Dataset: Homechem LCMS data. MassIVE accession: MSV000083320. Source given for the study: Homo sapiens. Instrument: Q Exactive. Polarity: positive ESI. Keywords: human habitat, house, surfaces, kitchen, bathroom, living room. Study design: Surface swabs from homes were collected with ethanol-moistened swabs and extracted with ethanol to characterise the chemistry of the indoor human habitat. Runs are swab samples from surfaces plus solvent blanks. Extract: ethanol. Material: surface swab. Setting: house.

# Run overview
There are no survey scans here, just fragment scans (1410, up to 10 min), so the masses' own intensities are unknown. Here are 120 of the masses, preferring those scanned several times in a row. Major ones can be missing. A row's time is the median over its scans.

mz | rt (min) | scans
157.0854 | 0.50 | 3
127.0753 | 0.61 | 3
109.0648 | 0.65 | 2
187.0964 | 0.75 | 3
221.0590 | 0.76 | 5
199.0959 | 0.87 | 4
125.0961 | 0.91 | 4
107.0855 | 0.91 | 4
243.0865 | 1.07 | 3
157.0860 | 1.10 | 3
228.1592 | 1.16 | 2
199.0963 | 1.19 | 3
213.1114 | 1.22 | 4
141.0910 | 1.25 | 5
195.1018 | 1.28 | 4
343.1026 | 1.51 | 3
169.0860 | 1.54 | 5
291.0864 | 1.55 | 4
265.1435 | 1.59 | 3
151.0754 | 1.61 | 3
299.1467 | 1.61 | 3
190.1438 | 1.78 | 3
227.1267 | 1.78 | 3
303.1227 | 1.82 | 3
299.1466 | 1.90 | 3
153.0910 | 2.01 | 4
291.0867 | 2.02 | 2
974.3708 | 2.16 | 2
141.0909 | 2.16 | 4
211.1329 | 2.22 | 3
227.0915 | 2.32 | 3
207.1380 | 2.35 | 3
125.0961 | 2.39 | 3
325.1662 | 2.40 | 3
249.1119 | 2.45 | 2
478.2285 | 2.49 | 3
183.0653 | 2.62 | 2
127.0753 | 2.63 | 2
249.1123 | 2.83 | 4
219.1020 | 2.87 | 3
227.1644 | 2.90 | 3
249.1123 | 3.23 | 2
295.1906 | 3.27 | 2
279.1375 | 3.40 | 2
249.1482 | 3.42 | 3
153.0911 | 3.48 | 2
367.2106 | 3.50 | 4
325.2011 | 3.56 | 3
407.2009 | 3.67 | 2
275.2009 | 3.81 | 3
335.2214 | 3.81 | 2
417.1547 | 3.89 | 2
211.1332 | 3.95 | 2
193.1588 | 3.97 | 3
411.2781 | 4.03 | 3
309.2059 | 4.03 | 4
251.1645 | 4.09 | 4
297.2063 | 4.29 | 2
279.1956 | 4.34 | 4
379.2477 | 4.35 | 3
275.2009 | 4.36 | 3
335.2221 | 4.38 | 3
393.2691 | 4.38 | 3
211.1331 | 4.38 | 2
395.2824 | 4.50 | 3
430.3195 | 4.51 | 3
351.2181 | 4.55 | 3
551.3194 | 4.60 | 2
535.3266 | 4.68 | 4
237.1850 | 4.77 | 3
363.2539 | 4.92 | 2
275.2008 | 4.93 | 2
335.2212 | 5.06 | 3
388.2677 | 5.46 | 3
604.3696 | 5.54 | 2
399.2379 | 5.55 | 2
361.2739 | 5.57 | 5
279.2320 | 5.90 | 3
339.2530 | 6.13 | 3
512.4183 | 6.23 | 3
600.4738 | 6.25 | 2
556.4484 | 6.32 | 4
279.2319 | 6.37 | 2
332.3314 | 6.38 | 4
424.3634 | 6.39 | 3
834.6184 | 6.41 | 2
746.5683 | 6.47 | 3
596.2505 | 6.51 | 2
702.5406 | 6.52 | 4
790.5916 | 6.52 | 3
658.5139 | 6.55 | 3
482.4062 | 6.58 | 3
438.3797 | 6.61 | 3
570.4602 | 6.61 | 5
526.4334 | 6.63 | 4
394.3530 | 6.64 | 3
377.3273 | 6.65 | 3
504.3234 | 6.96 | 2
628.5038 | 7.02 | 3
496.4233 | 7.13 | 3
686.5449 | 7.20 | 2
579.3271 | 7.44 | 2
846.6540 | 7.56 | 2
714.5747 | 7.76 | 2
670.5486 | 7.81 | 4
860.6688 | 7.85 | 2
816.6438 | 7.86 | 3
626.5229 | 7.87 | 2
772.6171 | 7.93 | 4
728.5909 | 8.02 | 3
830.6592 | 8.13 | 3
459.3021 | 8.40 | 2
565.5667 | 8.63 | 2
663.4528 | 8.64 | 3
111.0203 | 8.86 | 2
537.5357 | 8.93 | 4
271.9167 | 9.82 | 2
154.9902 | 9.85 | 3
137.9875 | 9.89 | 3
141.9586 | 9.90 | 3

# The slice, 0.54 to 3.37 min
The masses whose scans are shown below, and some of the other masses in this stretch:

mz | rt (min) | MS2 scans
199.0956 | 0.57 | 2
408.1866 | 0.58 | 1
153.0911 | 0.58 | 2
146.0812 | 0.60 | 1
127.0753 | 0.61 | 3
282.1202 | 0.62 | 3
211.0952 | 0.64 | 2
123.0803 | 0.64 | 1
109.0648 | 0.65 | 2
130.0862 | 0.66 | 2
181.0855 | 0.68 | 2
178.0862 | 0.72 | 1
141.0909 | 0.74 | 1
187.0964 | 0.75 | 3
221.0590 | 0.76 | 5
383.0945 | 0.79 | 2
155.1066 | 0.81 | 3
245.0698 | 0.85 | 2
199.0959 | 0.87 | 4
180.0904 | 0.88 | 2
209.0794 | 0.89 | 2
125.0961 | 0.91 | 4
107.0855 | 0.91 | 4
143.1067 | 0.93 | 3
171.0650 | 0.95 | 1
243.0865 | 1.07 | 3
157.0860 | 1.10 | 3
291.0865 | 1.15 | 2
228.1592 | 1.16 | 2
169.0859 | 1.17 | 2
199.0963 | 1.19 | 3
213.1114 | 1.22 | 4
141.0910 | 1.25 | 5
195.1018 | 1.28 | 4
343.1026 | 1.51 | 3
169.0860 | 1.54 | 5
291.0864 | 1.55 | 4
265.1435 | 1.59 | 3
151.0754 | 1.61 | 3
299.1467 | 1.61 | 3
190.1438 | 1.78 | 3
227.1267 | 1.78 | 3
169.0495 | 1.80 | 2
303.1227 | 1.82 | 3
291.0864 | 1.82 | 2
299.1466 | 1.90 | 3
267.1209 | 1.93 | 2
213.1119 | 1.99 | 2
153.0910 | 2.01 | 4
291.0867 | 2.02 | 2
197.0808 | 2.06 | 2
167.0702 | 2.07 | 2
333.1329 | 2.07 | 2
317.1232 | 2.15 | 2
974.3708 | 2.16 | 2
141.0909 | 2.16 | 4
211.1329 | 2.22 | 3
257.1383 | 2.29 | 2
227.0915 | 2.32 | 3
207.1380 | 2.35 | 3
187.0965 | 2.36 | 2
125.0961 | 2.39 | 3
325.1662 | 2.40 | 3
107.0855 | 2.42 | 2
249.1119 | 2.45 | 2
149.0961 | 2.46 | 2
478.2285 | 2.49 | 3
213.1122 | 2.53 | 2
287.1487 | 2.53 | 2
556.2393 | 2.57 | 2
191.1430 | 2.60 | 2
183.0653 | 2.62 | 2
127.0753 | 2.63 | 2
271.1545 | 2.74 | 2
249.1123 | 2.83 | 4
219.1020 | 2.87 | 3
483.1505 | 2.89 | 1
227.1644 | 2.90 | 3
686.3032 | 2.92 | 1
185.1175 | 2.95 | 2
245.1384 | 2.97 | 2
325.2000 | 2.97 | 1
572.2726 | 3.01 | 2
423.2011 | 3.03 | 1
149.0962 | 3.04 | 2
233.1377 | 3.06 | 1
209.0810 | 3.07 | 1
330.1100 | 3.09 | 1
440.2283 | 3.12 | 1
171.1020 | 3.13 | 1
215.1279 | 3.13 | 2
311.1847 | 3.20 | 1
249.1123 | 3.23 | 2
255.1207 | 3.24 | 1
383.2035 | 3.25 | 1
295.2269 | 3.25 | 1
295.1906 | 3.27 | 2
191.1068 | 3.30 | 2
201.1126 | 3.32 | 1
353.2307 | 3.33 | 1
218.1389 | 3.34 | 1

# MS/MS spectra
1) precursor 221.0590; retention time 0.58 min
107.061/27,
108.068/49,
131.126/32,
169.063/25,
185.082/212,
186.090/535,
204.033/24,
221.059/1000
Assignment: Composition C10H10ClN4+; not identified further. Confidence 1.00.
Assigned peaks: 107.061 C6H7N2+ (C4H3ClN2 lost); 185.082 C10H9N4+ (HCl lost); 186.090 C10H10N4+•; 204.033 C10H7ClN3+ (NH3 lost); 221.059 precursor

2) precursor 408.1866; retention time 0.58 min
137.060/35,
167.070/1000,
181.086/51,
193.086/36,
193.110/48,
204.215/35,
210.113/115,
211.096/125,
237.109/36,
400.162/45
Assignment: Tentative composition C17H30NO10+. Confidence 0.62.
Assigned peaks: 167.070 C9H11O3+; 181.086 C10H13O3+; 210.113 C11H16NO3+ (C6H14O7 lost); 211.096 C11H15O4+ (C6H15NO6 lost)
Chance of each structure for C17H26O10 [M+NH4]+: 0.21 COc1cc(CC(O)CO)cc(OC)c1OC1OC(CO)C(O)C(O)C1O; 0.79 something else

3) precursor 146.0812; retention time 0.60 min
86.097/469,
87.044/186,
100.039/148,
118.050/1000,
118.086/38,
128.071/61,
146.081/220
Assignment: Ion C6H12NO3+, likely [M+H]+ of C6H11NO3; structure open. Confidence 0.99. Class: Carboxylic acids and derivatives.
Assigned peaks: 87.044 C4H7O2+ (C2H5NO lost); 100.039 C4H6NO2+ (C2H6O lost); 118.050 C4H8NO3+ (C2H4 lost); 128.071 C6H10NO2+ (H2O lost); 146.081 precursor

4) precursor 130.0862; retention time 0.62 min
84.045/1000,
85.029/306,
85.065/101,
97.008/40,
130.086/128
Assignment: Composition C6H12NO2+; not identified further. Confidence 1.00.
Assigned peaks: 84.045 C4H6NO+ (C2H6O lost); 85.029 C4H5O2+ (C2H7N lost); 85.065 C5H9O+ (CH3NO lost); 130.086 precursor

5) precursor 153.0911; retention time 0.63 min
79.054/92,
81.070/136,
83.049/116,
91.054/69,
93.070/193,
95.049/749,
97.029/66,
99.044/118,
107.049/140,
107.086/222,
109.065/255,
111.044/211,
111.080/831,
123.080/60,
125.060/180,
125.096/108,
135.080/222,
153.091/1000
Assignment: Composition C9H13O2+; not identified further. Confidence 1.00.
Assigned peaks: 79.054 C6H7+ (C3H6O2 lost); 81.070 C6H9+ (C3H4O2 lost); 83.049 C5H7O+ (C4H6O lost); 91.054 C7H7+ (C2H6O2 lost); 93.070 C7H9+ (C2H4O2 lost); 95.049 C6H7O+ (C3H6O lost); 97.029 C5H5O2+ (C4H8 lost); 99.044 C5H7O2+ (C4H6 lost); 107.049 C7H7O+ (C2H6O lost); 107.086 C8H11+ (CH2O2 lost); 109.065 C7H9O+ (C2H4O lost); 111.044 C6H7O2+ (C3H6 lost); 111.080 C7H11O+ (C2H2O lost); 123.080 C8H11O+ (CH2O lost); 125.060 C7H9O2+ (C2H4 lost); 135.080 C9H11O+ (H2O lost); 153.091 precursor

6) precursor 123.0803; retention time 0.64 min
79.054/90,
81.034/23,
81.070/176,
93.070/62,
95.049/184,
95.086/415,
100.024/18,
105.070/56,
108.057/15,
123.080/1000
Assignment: Composition C8H11O+; not identified further. Confidence 1.00.
Assigned peaks: 79.054 C6H7+ (C2H4O lost); 81.034 C5H5O+ (C3H6 lost); 81.070 C6H9+ (C2H2O lost); 93.070 C7H9+ (CH2O lost); 95.049 C6H7O+ (C2H4 lost); 95.086 C7H11+ (CO lost); 105.070 C8H9+ (H2O lost); 123.080 precursor

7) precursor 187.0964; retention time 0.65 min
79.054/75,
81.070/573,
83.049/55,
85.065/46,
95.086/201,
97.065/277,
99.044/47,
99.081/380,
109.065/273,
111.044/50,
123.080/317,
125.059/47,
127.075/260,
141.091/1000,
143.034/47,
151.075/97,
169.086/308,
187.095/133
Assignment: Ion C9H15O4+, likely [M+H]+ of C9H14O4; structure open. Confidence 0.96.
Assigned peaks: 79.054 C6H7+ (C3H8O4 lost); 81.070 C6H9+ (C3H6O4 lost); 83.049 C5H7O+ (C4H8O3 lost); 85.065 C5H9O+ (C4H6O3 lost); 95.086 C7H11+ (C2H4O4 lost); 97.065 C6H9O+ (C3H6O3 lost); 99.044 C5H7O2+ (C4H8O2 lost); 99.081 C6H11O+ (C3H4O3 lost); 109.065 C7H9O+ (C2H6O3 lost); 111.044 C6H7O2+ (C3H8O2 lost); 123.080 C8H11O+ (CH2O2 + H2O lost); 125.059 C7H9O2+ (C2H6O2 lost); 127.075 C7H11O2+ (C2H4O2 lost); 141.091 C8H13O2+ (CH2O2 lost); 143.034 C6H7O4+ (C3H8 lost); 151.075 C9H11O2+ (2 H2O lost); 169.086 C9H13O3+ (H2O lost); 187.095 precursor

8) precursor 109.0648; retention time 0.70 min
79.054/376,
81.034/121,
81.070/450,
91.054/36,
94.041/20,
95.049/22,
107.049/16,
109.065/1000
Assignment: Composition C7H9O+; not identified further. Confidence 1.00.
Assigned peaks: 79.054 C6H7+ (CH2O lost); 81.034 C5H5O+ (C2H4 lost); 81.070 C6H9+ (CO lost); 91.054 C7H7+ (H2O lost); 95.049 C6H7O+ (CH2 lost); 109.065 precursor

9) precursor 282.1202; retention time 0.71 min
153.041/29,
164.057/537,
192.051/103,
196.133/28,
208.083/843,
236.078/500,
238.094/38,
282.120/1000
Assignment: Ion C11H16N5O4+, likely [M+H]+ of C11H15N5O4; structure open. Confidence 0.95. Class: Imidazopyrimidines.
Assigned peaks: 164.057 C6H6N5O+ (C5H10O3 lost); 192.051 C7H6N5O2+ (C4H10O2 lost); 208.083 C8H10N5O2+ (C3H6O2 lost); 236.078 C9H10N5O3+ (C2H6O lost); 238.094 C9H12N5O3+ (C2H4O lost); 282.120 precursor

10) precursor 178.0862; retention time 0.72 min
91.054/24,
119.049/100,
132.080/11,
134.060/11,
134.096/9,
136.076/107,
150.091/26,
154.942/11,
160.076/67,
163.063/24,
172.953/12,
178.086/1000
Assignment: Ion C10H12NO2+, likely [M+H]+ of C10H11NO2; structure open. Confidence 0.90.
Assigned peaks: 91.054 C7H7+ (C3H5NO2 lost); 119.049 C8H7O+ (C2H5NO lost); 132.080 C9H10N+ (CH2O2 lost); 134.060 C8H8NO+ (C2H4O lost); 134.096 C9H12N+ (CO2 lost); 136.076 C8H10NO+ (C2H2O lost); 150.091 C9H12NO+ (CO lost); 160.076 C10H10NO+ (H2O lost); 163.063 C9H9NO2+•; 178.086 precursor
Chance of each structure for C10H11NO2 [M+H]+: 0.14 5-Hydroxytryptophol, OCCc1c[nH]c2ccc(O)cc12; 0.86 something else

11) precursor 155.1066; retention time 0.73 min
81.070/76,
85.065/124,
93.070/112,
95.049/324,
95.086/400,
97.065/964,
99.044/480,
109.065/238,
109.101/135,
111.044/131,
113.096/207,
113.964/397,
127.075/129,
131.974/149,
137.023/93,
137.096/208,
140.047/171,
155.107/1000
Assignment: Ion C9H15O2+, likely [M+H]+ of C9H14O2; structure open. Confidence 0.85.
Assigned peaks: 81.070 C6H9+ (C3H6O2 lost); 85.065 C5H9O+ (C4H6O lost); 93.070 C7H9+ (C2H6O2 lost); 95.049 C6H7O+ (C3H8O lost); 95.086 C7H11+ (C2H4O2 lost); 97.065 C6H9O+ (C3H6O lost); 99.044 C5H7O2+ (C4H8 lost); 109.065 C7H9O+ (C2H6O lost); 109.101 C8H13+ (CH2O2 lost); 111.044 C6H7O2+ (C3H8 lost); 113.096 C7H13O+ (C2H2O lost); 127.075 C7H11O2+ (C2H4 lost); 137.096 C9H13O+ (H2O lost); 155.107 precursor

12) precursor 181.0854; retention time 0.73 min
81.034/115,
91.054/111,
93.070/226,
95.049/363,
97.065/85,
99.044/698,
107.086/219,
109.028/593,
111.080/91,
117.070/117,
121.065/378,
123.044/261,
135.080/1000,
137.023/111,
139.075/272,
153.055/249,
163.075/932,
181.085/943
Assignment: Composition C10H13O3+; not identified further. Confidence 1.00.
Assigned peaks: 81.034 C5H5O+ (C5H8O2 lost); 91.054 C7H7+ (C3H6O3 lost); 93.070 C7H9+ (C3H4O3 lost); 95.049 C6H7O+ (C4H6O2 lost); 97.065 C6H9O+ (C4H4O2 lost); 99.044 C5H7O2+ (C5H6O lost); 107.086 C8H11+ (C2H2O3 lost); 109.028 C6H5O2+ (C4H8O lost); 111.080 C7H11O+ (C3H2O2 lost); 117.070 C9H9+ (CH2O2 + H2O lost); 121.065 C8H9O+ (C2H4O2 lost); 123.044 C7H7O2+ (C3H6O lost); 135.080 C9H11O+ (CH2O2 lost); 137.023 C7H5O3+ (C3H8 lost); 139.075 C8H11O2+ (C2H2O lost); 153.055 C8H9O3+ (C2H4 lost); 163.075 C10H11O2+ (H2O lost); 181.085 precursor

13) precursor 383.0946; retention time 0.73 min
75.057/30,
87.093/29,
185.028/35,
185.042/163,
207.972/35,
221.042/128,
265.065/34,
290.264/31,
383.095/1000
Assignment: Composition C15H20NaO10+; not identified further. Confidence 0.95.
Assigned peaks: 185.042 C6H10NaO5+ (C9H10O5 lost); 221.042 C9H10NaO5+ (C6H10O5 lost); 383.095 precursor
Chance of each structure for C15H20O10 [M+Na]+: 0.12 Glucosyringic acid, COc1cc(C(=O)O)cc(OC)c1OC1OC(CO)C(O)C(O)C1O; 0.07 COc1cc(C(=O)OC2OC(CO)C(O)C(O)C2O)cc(O)c1OC; 0.06 Benzoic acid + 1O, 2MeO, O-Hex, COc1cc(C(=O)OC2OC(CO)C(O)C(O)C2O)cc(OC)c1O; 0.06 COc1cc(C(=O)O)cc(CO)c1OC1OC(CO)C(O)C(O)C1O; 0.69 something else

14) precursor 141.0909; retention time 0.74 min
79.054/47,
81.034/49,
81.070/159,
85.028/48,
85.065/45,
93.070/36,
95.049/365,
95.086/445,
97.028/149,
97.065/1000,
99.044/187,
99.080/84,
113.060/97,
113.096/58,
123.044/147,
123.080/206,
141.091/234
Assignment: Composition C8H13O2+; not identified further. Confidence 1.00.
Assigned peaks: 79.054 C6H7+ (C2H6O2 lost); 81.034 C5H5O+ (C3H8O lost); 81.070 C6H9+ (C2H4O2 lost); 85.028 C4H5O2+ (C4H8 lost); 85.065 C5H9O+ (C3H4O lost); 95.049 C6H7O+ (C2H6O lost); 95.086 C7H11+ (CH2O2 lost); 97.028 C5H5O2+ (C3H8 lost); 97.065 C6H9O+ (C2H4O lost); 99.044 C5H7O2+ (C3H6 lost); 99.080 C6H11O+ (C2H2O lost); 113.060 C6H9O2+ (C2H4 lost); 113.096 C7H13O+ (CO lost); 123.080 C8H11O+ (H2O lost); 141.091 precursor

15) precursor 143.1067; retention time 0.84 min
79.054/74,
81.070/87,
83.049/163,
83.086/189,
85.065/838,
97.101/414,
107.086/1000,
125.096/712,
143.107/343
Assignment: Ion C8H15O2+, likely [M+H]+ of C8H14O2; structure open. Confidence 0.80.
Assigned peaks: 79.054 C6H7+; 81.070 C6H9+ (C2H6O2 lost); 83.049 C5H7O+ (C3H8O lost); 83.086 C6H11+ (C2H4O2 lost); 85.065 C5H9O+ (C3H6O lost); 97.101 C7H13+ (CH2O2 lost); 107.086 C8H11+ (2 H2O lost); 143.107 precursor

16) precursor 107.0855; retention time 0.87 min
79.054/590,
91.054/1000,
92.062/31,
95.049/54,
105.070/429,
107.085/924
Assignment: Composition C8H11+; not identified further. Confidence 1.00.
Assigned peaks: 79.054 C6H7+ (C2H4 lost); 91.054 C7H7+ (CH4 lost); 107.085 precursor
Chance of each structure for C8H12O [M+H-H2O]+: 0.07 2,5-dimethylcyclohexa-2,4-dien-1-ol, CC1=CC=C(C)C(O)C1; 0.06 1,5-dimethylcyclohexa-2,4-dien-1-ol, CC1=CC=CC(C)(O)C1; 0.05 1,4-dimethylcyclohexa-2,4-dien-1-ol, CC1=CCC(C)(O)C=C1; 0.82 something else

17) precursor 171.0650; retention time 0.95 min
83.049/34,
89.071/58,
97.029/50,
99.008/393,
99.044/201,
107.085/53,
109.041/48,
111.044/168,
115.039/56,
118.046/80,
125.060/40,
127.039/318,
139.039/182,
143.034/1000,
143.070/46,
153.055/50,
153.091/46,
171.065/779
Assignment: Composition C8H11O4+; not identified further. Confidence 0.99.
Assigned peaks: 97.029 C5H5O2+ (C3H6O2 lost); 99.008 C4H3O3+ (C4H8O lost); 99.044 C5H7O2+ (C3H4O2 lost); 111.044 C6H7O2+ (C2H4O2 lost); 115.039 C5H7O3+ (C3H4O lost); 127.039 C6H7O3+ (C2H4O lost); 139.039 C7H7O3+ (CH4O lost); 143.034 C6H7O4+ (C2H4 lost); 143.070 C7H11O3+ (CO lost); 153.055 C8H9O3+ (H2O lost); 171.065 precursor

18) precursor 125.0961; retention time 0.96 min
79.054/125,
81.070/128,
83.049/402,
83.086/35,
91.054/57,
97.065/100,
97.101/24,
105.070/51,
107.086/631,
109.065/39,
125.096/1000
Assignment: Composition C8H13O+; not identified further. Confidence 1.00. Class: Organooxygen compounds.
Assigned peaks: 79.054 C6H7+ (C2H6O lost); 81.070 C6H9+ (C2H4O lost); 83.049 C5H7O+ (C3H6 lost); 83.086 C6H11+ (C2H2O lost); 91.054 C7H7+; 97.065 C6H9O+ (C2H4 lost); 107.086 C8H11+ (H2O lost); 109.065 C7H9O+ (CH4 lost)

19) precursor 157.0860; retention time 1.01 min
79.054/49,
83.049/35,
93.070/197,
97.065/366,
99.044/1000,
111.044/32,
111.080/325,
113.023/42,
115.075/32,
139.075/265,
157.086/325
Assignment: Composition C8H13O3+; not identified further. Confidence 1.00.
Assigned peaks: 79.054 C6H7+ (C2H6O3 lost); 93.070 C7H9+ (CH2O2 + H2O lost); 97.065 C6H9O+ (C2H4O2 lost); 99.044 C5H7O2+ (C3H6O lost); 111.080 C7H11O+ (CH2O2 lost); 113.023 C5H5O3+ (C3H8 lost); 139.075 C8H11O2+ (H2O lost); 157.086 precursor

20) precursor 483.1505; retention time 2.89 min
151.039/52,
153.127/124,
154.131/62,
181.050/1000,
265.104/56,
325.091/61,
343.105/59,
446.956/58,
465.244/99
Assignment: Ion C22H27O12+, likely [M+H]+ of C22H26O12; structure open. Confidence 0.98.
Assigned peaks: 151.039 C8H7O3+; 153.127 C10H17O+; 181.050 C9H9O4+; 325.091 C15H17O8+ (C7H10O4 lost)
Chance of each structure for C22H26O12 [M+H]+: 0.13 4-Hydroxy-2-methoxyphenol 1-O-(6-O-syringoyl)glucoside, COc1cc(O)ccc1OC1OC(COC(=O)c2cc(OC)c(O)c(OC)c2)C(O)C(O)C1O; 0.11 COc1cc(OC2OC(COC(=O)c3cc(OC)c(O)c(OC)c3)C(O)C(O)C2O)ccc1O; 0.76 something else

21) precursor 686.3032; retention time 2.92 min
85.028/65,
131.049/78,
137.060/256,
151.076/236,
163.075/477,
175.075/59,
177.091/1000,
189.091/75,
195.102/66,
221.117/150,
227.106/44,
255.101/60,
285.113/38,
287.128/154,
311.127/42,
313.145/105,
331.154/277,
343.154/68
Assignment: Ion C32H48NO15+, likely [M+NH4]+ of C32H44O15; structure open. Confidence 0.98. Class: 2-arylbenzofuran flavonoids.
Assigned peaks: 85.028 C4H5O2+; 131.049 C9H7O+; 137.060 C8H9O2+; 151.076 C9H11O2+; 163.075 C10H11O2+; 175.075 C11H11O2+; 177.091 C11H13O2+; 189.091 C12H13O2+; 195.102 C11H15O3+; 221.117 C13H17O3+; 227.106 C15H15O2+; 255.101 C16H15O3+; 287.128 C17H19O4+; 311.127 C19H19O4+; 313.145 C19H21O4+; 331.154 C19H23O5+; 343.154 C20H23O5+
Chance of each structure for C32H44O15 [M+NH4]+: 0.18 COc1cc(C2Oc3c(OC)cc(CCCO)cc3C2COC2OC(COC3OC(C)C(O)C(O)C3O)C(O)C(O)C2O)ccc1O; 0.14 COc1cc(C2Oc3c(OC)cc(CCCOC4OC(CO)C(O)C(O)C4O)cc3C2COC2OC(C)C(O)C(O)C2O)ccc1O; 0.06 COc1cc(C2Oc3c(OC)cc(CCCO)cc3C2COC2OC(CO)C(O)C(O)C2O)ccc1OC1OC(C)C(O)C(O)C1O (in silico); 0.62 something else

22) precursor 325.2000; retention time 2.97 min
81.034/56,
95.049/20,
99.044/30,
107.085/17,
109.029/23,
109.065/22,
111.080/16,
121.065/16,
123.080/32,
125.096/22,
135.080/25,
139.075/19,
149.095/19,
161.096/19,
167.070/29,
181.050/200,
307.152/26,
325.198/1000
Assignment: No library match. Candidate ion formulas, none certain: C18H29O5+ 0.71. Under C18H29O5+: fragments: 181.050 C9H9O4+, 167.070 C9H11O3+, 161.096 C11H13O+, 149.095 C10H13O+, 139.075 C8H11O2+, 135.080 C9H11O+, 123.080 C8H11O+, 121.065 C8H9O+, 111.080 C7H11O+, 109.065 C7H9O+, 109.029 C6H5O2+, 107.085 C8H11+, 99.044 C5H7O2+, 95.049 C6H7O+, 81.034 C5H5O+.

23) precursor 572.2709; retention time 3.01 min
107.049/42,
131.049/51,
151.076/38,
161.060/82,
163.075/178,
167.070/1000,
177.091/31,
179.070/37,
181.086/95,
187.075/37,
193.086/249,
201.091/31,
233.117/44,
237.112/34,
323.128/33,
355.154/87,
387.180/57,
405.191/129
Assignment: [M+NH4]+ of C27H38O12; a weak lead is Ssioriside, COc1cc(CC(CO)C(COC2OCC(O)C(O)C2O)Cc2cc(OC)c(O)c(OC)c2)cc(OC)c1O or something close to it. Confidence 0.69. Class: Lignan glycosides.
Assigned peaks: 107.049 C7H7O+; 131.049 C9H7O+; 161.060 C10H9O2+; 163.075 C10H11O2+; 167.070 C9H11O3+; 181.086 C10H13O3+; 193.086 C11H13O3+; 233.117 C14H17O3+; 405.191 C22H29O7+ (C5H13NO5 lost)

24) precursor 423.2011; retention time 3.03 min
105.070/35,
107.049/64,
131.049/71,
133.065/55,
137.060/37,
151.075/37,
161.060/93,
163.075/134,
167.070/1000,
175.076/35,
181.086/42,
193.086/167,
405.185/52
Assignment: [M+H]+ of C22H30O8; best candidate, uncertain: 5,5'-Dimethoxysecoisolariciresinol, COc1cc(CC(CO)C(CO)Cc2cc(OC)c(O)c(OC)c2)cc(OC)c1O. Confidence 0.56. Class: Dibenzylbutane lignans.
Assigned peaks: 107.049 C7H7O+; 131.049 C9H7O+; 133.065 C9H9O+; 161.060 C10H9O2+; 163.075 C10H11O2+; 167.070 C9H11O3+; 181.086 C10H13O3+; 193.086 C11H13O3+
Chance of each structure for C22H30O8 [M+H]+: 0.56 5,5'-Dimethoxysecoisolariciresinol, COc1cc(CC(CO)C(CO)Cc2cc(OC)c(O)c(OC)c2)cc(OC)c1O; 0.04 COc1cc(CC(O)C(O)CC(O)CCc2cc(OC)c(O)c(OC)c2)ccc1O; 0.40 something else

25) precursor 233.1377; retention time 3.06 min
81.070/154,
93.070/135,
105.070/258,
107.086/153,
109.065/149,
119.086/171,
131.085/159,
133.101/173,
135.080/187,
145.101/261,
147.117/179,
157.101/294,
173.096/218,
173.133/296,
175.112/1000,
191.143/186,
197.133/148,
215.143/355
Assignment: Composition C11H21O5+; not identified further. This ion alone may not settle the call.

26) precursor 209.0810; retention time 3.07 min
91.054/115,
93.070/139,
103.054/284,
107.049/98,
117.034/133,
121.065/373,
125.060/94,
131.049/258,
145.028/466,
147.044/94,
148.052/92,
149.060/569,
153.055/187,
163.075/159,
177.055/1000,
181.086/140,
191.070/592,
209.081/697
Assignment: [M+H]+ of C11H12O4; best candidate, uncertain: Sinapaldehyde, COc1cc(C=CC=O)cc(OC)c1O. Confidence 0.64.
Assigned peaks: 91.054 C7H7+ (C4H6O4 lost); 93.070 C7H9+ (C4H4O4 lost); 103.054 C8H7+ (C3H6O4 lost); 107.049 C7H7O+ (C4H6O3 lost); 117.034 C8H5O+ (C3H8O3 lost); 121.065 C8H9O+ (C3H4O3 lost); 125.060 C7H9O2+ (C4H4O2 lost); 131.049 C9H7O+ (C2H6O3 lost); 145.028 C9H5O2+; 147.044 C9H7O2+ (C2H6O2 lost); 149.060 C9H9O2+ (C2H4O2 lost); 153.055 C8H9O3+ (C3H4O lost); 163.075 C10H11O2+ (CH2O2 lost); 177.055 C10H9O3+ (CH4O lost); 181.086 C10H13O3+ (CO lost); 191.070 C11H11O3+ (H2O lost); 209.081 precursor
Chance of each structure for C11H12O4 [M+H]+: 0.64 Sinapaldehyde, COc1cc(C=CC=O)cc(OC)c1O; 0.05 6,8-dimethoxy-2H-chromen-7-ol, COc1cc2c(c(OC)c1O)OCC=C2; 0.03 C=CCC1=CC(=O)C(OC)=C(OC)C1=O (in silico); 0.28 something else

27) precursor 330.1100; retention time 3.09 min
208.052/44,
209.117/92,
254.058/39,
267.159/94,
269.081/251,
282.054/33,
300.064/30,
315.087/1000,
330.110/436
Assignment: Reads as metal adduct ion. Confidence 0.59.

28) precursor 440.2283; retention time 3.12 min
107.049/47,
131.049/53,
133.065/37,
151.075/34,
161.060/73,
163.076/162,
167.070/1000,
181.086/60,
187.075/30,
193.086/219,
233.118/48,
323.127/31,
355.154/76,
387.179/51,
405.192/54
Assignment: [M+NH4]+ of C22H30O8; best candidate, uncertain: 5,5'-Dimethoxysecoisolariciresinol, COc1cc(CC(CO)C(CO)Cc2cc(OC)c(O)c(OC)c2)cc(OC)c1O. Confidence 0.54. Class: Dibenzylbutane lignans.
Assigned peaks: 107.049 C7H7O+; 131.049 C9H7O+; 161.060 C10H9O2+; 163.076 C10H11O2+; 167.070 C9H11O3+; 181.086 C10H13O3+; 193.086 C11H13O3+; 233.118 C14H17O3+; 355.154 C21H23O5+; 387.179 C22H27O6+ (2 H2O + NH3 lost); 405.192 C22H29O7+ (H2O + NH3 lost)
Chance of each structure for C22H30O8 [M+NH4]+: 0.54 5,5'-Dimethoxysecoisolariciresinol, COc1cc(CC(CO)C(CO)Cc2cc(OC)c(O)c(OC)c2)cc(OC)c1O; 0.46 something else

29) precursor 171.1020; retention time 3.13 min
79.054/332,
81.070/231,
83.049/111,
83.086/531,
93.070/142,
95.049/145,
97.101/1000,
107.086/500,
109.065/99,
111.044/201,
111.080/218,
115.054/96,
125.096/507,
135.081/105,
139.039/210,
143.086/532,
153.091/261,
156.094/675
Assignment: Ion C9H15O3+, likely [M+H]+ of C9H14O3; structure open. Confidence 0.76.
Assigned peaks: 79.054 C6H7+ (C3H8O3 lost); 81.070 C6H9+ (C3H6O3 lost); 83.049 C5H7O+ (C4H8O2 lost); 83.086 C6H11+ (C3H4O3 lost); 93.070 C7H9+ (C2H6O3 lost); 95.049 C6H7O+ (C3H8O2 lost); 97.101 C7H13+ (C2H2O3 lost); 107.086 C8H11+ (CH2O2 + H2O lost); 109.065 C7H9O+ (C2H6O2 lost); 111.044 C6H7O2+ (C3H8O lost); 111.080 C7H11O+ (C2H4O2 lost); 135.081 C9H11O+ (2 H2O lost); 153.091 C9H13O2+ (H2O lost)

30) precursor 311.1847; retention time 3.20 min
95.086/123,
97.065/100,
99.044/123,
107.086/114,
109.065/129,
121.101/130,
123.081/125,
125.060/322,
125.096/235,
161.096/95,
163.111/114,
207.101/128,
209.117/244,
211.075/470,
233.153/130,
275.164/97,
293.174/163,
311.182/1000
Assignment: Reads as calcium adduct ion (CaC11H31N2O5+). Confidence 0.59.

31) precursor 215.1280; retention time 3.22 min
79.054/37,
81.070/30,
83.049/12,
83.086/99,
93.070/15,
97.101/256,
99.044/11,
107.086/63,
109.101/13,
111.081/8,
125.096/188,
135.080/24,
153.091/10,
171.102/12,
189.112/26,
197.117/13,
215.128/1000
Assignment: [M+H]+ of C11H18O4; best candidate, uncertain: Ethylene azelate, O=C1CCCCCCCC(=O)OCCO1. Confidence 0.52.
Assigned peaks: 79.054 C6H7+ (C5H12O4 lost); 81.070 C6H9+ (C5H10O4 lost); 83.049 C5H7O+ (C6H12O3 lost); 83.086 C6H11+ (C5H8O4 lost); 93.070 C7H9+ (C4H10O4 lost); 97.101 C7H13+ (C4H6O4 lost); 99.044 C5H7O2+ (C6H12O2 lost); 107.086 C8H11+ (C3H8O4 lost); 109.101 C8H13+ (C3H6O4 lost); 135.080 C9H11O+; 171.102 C9H15O3+ (C2H4O lost); 189.112 C9H17O4+ (C2H2 lost); 197.117 C11H17O3+ (H2O lost); 215.128 precursor
Chance of each structure: 0.52 Ethylene azelate, O=C1CCCCCCCC(=O)OCCO1 as [M+H]+; 0.05 9-(2-hydroxyethoxy)-9-oxononanoic acid, O=C(O)CCCCCCCC(=O)OCCO as [M+H-H2O]+ (in silico); 0.43 something else

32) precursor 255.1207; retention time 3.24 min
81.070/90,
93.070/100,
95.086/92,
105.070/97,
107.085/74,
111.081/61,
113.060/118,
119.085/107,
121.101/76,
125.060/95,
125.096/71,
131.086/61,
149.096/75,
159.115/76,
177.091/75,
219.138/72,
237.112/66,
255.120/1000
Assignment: Tentative composition C11H20NaO5+. This ion alone may not settle the call. Confidence 0.65.
Assigned peaks: 81.070 C6H9+ (C5H11NaO5 lost); 93.070 C7H9+; 95.086 C7H11+ (C4H9NaO5 lost); 105.070 C8H9+; 107.085 C8H11+; 111.081 C7H11O+ (C4H9NaO4 lost); 113.060 C6H9O2+ (C5H11NaO3 lost); 119.085 C9H11+; 121.101 C9H13+; 125.060 C7H9O2+; 131.086 C10H11+; 149.096 C10H13O+; 177.091 C11H13O2+; 255.120 precursor

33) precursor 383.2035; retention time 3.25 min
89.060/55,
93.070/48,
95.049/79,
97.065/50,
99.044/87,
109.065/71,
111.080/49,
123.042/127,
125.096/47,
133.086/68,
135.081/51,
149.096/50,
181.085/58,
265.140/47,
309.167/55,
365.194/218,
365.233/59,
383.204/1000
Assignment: Tentative composition C18H32NaO7+. A better scan would help confirm this. Confidence 0.73.
Assigned peaks: 89.060 C4H9O2+; 93.070 C7H9+; 95.049 C6H7O+; 97.065 C6H9O+; 99.044 C5H7O2+; 109.065 C7H9O+; 111.080 C7H11O+; 123.042 C5H8NaO2+; 133.086 C6H13O3+; 135.081 C9H11O+; 149.096 C10H13O+; 265.140 C13H22NaO4+ (C5H10O3 lost); 309.167 C15H26NaO5+ (C3H6O2 lost); 365.194 C18H30NaO6+ (H2O lost); 383.204 precursor

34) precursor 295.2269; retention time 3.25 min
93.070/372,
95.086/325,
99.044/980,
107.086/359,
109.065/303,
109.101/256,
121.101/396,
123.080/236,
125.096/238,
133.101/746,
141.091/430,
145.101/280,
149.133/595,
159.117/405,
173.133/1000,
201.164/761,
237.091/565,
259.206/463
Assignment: Ion C18H31O3+, likely [M+H]+ of C18H30O3; structure open. Confidence 0.89.
Assigned peaks: 93.070 C7H9+; 95.086 C7H11+; 99.044 C5H7O2+ (C13H24O lost); 107.086 C8H11+ (C10H20O3 lost); 109.065 C7H9O+ (C11H22O2 lost); 109.101 C8H13+ (C10H18O3 lost); 121.101 C9H13+ (C9H18O3 lost); 123.080 C8H11O+ (C10H20O2 lost); 133.101 C10H13+ (C8H18O3 lost); 141.091 C8H13O2+ (C10H18O lost); 145.101 C11H13+; 149.133 C11H17+ (C7H14O3 lost); 159.117 C12H15+; 201.164 C15H21+; 259.206 C18H27O+ (2 H2O lost)

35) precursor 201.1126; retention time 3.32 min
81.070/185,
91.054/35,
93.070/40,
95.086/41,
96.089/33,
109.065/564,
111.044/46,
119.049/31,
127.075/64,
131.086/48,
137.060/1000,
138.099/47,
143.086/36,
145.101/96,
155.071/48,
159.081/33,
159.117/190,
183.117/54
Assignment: Ion C10H17O4+, likely [M+H]+ of C10H16O4; structure open. Confidence 0.85.
Assigned peaks: 81.070 C6H9+ (C4H8O4 lost); 93.070 C7H9+ (C3H8O4 lost); 95.086 C7H11+ (C3H6O4 lost); 109.065 C7H9O+ (C3H8O3 lost); 111.044 C6H7O2+ (C4H10O2 lost); 127.075 C7H11O2+ (C3H6O2 lost); 137.060 C8H9O2+; 155.071 C8H11O3+ (C2H6O lost)

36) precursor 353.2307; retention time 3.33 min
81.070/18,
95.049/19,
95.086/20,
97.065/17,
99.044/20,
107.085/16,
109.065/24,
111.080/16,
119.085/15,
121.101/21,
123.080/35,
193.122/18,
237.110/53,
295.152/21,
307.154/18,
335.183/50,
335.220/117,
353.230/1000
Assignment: Tentative composition C18H34NaO5+. Confidence 0.61.
Assigned peaks: 81.070 C6H9+; 95.049 C6H7O+; 95.086 C7H11+; 97.065 C6H9O+; 99.044 C5H7O2+; 107.085 C8H11+; 109.065 C7H9O+; 111.080 C7H11O+; 119.085 C9H11+; 121.101 C9H13+; 123.080 C8H11O+; 193.122 C12H17O2+; 237.110 C11H18NaO4+ (C7H16O lost); 295.152 C14H24NaO5+ (C4H10 lost); 335.220 C18H32NaO4+ (H2O lost); 353.230 precursor

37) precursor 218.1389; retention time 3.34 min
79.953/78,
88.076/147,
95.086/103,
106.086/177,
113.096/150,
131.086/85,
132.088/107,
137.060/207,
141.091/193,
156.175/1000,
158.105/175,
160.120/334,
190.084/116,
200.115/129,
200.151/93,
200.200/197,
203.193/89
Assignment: Composition C10H20NO4+; not identified further. A better scan would help confirm this.

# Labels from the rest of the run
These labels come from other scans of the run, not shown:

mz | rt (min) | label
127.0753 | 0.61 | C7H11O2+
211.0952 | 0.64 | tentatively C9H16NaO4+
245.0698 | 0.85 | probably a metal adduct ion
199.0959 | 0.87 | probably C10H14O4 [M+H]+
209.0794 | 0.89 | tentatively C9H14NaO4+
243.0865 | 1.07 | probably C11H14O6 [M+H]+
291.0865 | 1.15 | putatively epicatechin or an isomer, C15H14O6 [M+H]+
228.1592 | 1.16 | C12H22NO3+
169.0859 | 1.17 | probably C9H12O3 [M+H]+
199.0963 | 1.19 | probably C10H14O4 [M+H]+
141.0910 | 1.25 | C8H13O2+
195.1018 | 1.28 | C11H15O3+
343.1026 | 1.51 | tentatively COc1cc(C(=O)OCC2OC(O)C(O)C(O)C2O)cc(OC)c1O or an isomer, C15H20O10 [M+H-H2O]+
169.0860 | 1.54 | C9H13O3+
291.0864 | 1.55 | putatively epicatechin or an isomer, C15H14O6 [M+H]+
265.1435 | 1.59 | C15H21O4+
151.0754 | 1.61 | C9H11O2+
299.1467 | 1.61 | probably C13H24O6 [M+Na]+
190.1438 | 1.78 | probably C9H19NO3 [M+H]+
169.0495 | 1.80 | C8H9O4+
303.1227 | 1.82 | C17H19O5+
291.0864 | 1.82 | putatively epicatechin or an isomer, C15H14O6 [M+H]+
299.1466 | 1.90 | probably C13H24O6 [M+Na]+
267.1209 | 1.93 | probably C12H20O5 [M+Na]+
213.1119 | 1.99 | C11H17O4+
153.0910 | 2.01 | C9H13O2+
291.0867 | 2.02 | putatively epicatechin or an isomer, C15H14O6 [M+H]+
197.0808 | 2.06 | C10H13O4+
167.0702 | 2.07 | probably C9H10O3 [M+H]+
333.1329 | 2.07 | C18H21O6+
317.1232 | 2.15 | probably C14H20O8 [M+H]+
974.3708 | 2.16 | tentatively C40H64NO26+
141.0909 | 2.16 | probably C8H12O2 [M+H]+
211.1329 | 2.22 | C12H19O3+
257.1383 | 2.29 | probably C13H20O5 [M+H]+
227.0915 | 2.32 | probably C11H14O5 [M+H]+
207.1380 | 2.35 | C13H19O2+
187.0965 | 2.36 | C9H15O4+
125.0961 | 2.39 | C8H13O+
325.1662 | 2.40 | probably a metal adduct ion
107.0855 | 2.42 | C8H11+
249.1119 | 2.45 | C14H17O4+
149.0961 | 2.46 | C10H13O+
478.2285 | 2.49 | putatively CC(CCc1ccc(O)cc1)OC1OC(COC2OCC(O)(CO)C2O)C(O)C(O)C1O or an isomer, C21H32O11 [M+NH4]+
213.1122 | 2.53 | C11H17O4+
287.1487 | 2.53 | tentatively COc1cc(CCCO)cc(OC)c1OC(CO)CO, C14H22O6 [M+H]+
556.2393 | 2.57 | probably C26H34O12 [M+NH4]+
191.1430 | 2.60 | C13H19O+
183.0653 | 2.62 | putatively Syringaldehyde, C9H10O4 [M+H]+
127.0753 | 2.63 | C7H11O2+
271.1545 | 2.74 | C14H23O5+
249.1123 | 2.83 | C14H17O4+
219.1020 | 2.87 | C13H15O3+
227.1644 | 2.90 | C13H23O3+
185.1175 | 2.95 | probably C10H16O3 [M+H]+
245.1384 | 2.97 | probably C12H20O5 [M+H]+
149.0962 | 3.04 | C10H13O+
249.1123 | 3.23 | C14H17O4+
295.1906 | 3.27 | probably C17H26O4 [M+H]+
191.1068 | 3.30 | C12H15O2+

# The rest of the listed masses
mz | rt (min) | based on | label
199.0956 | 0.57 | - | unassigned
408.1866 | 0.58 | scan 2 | tentatively C17H30NO10+
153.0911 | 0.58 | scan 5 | C9H13O2+
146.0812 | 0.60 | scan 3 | probably C6H11NO3 [M+H]+
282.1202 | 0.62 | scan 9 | probably C11H15N5O4 [M+H]+
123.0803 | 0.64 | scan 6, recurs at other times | C8H11O+ (perhaps background, or a peak's tail)
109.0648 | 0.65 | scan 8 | C7H9O+
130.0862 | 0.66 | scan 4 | C6H12NO2+
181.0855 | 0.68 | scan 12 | C10H13O3+
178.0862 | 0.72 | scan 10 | probably C10H11NO2 [M+H]+
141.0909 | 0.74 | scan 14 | C8H13O2+
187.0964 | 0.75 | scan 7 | probably C9H14O4 [M+H]+
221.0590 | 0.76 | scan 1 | C10H10ClN4+
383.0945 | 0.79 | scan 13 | C15H20NaO10+
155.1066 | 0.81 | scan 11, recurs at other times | probably C9H14O2 [M+H]+ (perhaps background, or a peak's tail)
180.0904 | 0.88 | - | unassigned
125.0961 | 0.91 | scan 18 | C8H13O+
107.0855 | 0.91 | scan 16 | C8H11+
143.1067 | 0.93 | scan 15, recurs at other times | probably C8H14O2 [M+H]+ (perhaps background, or a peak's tail)
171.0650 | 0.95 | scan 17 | C8H11O4+
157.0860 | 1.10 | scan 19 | C8H13O3+
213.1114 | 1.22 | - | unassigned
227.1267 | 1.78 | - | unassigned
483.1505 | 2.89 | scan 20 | probably C22H26O12 [M+H]+
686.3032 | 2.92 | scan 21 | probably C32H44O15 [M+NH4]+
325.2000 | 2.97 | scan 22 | unassigned
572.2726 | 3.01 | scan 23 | tentatively Ssioriside or an isomer, C27H38O12 [M+NH4]+
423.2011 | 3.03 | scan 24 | tentatively 5,5'-Dimethoxysecoisolariciresinol, C22H30O8 [M+H]+
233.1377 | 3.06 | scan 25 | probably C11H21O5+
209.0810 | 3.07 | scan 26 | tentatively Sinapaldehyde, C11H12O4 [M+H]+
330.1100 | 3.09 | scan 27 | probably a metal adduct ion
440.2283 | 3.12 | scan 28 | tentatively 5,5'-Dimethoxysecoisolariciresinol, C22H30O8 [M+NH4]+
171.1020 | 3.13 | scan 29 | probably C9H14O3 [M+H]+
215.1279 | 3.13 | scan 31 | tentatively Ethylene azelate, C11H18O4 [M+H]+, usually a lab contaminant
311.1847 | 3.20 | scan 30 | probably a calcium adduct ion
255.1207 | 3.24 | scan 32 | tentatively C11H20NaO5+
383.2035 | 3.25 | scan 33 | tentatively C18H32NaO7+
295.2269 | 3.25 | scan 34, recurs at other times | probably C18H30O3 [M+H]+ (perhaps background, or a peak's tail)
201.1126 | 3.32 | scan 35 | probably C10H16O4 [M+H]+
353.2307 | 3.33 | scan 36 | tentatively C18H34NaO5+
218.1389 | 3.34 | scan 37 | probably C10H20NO4+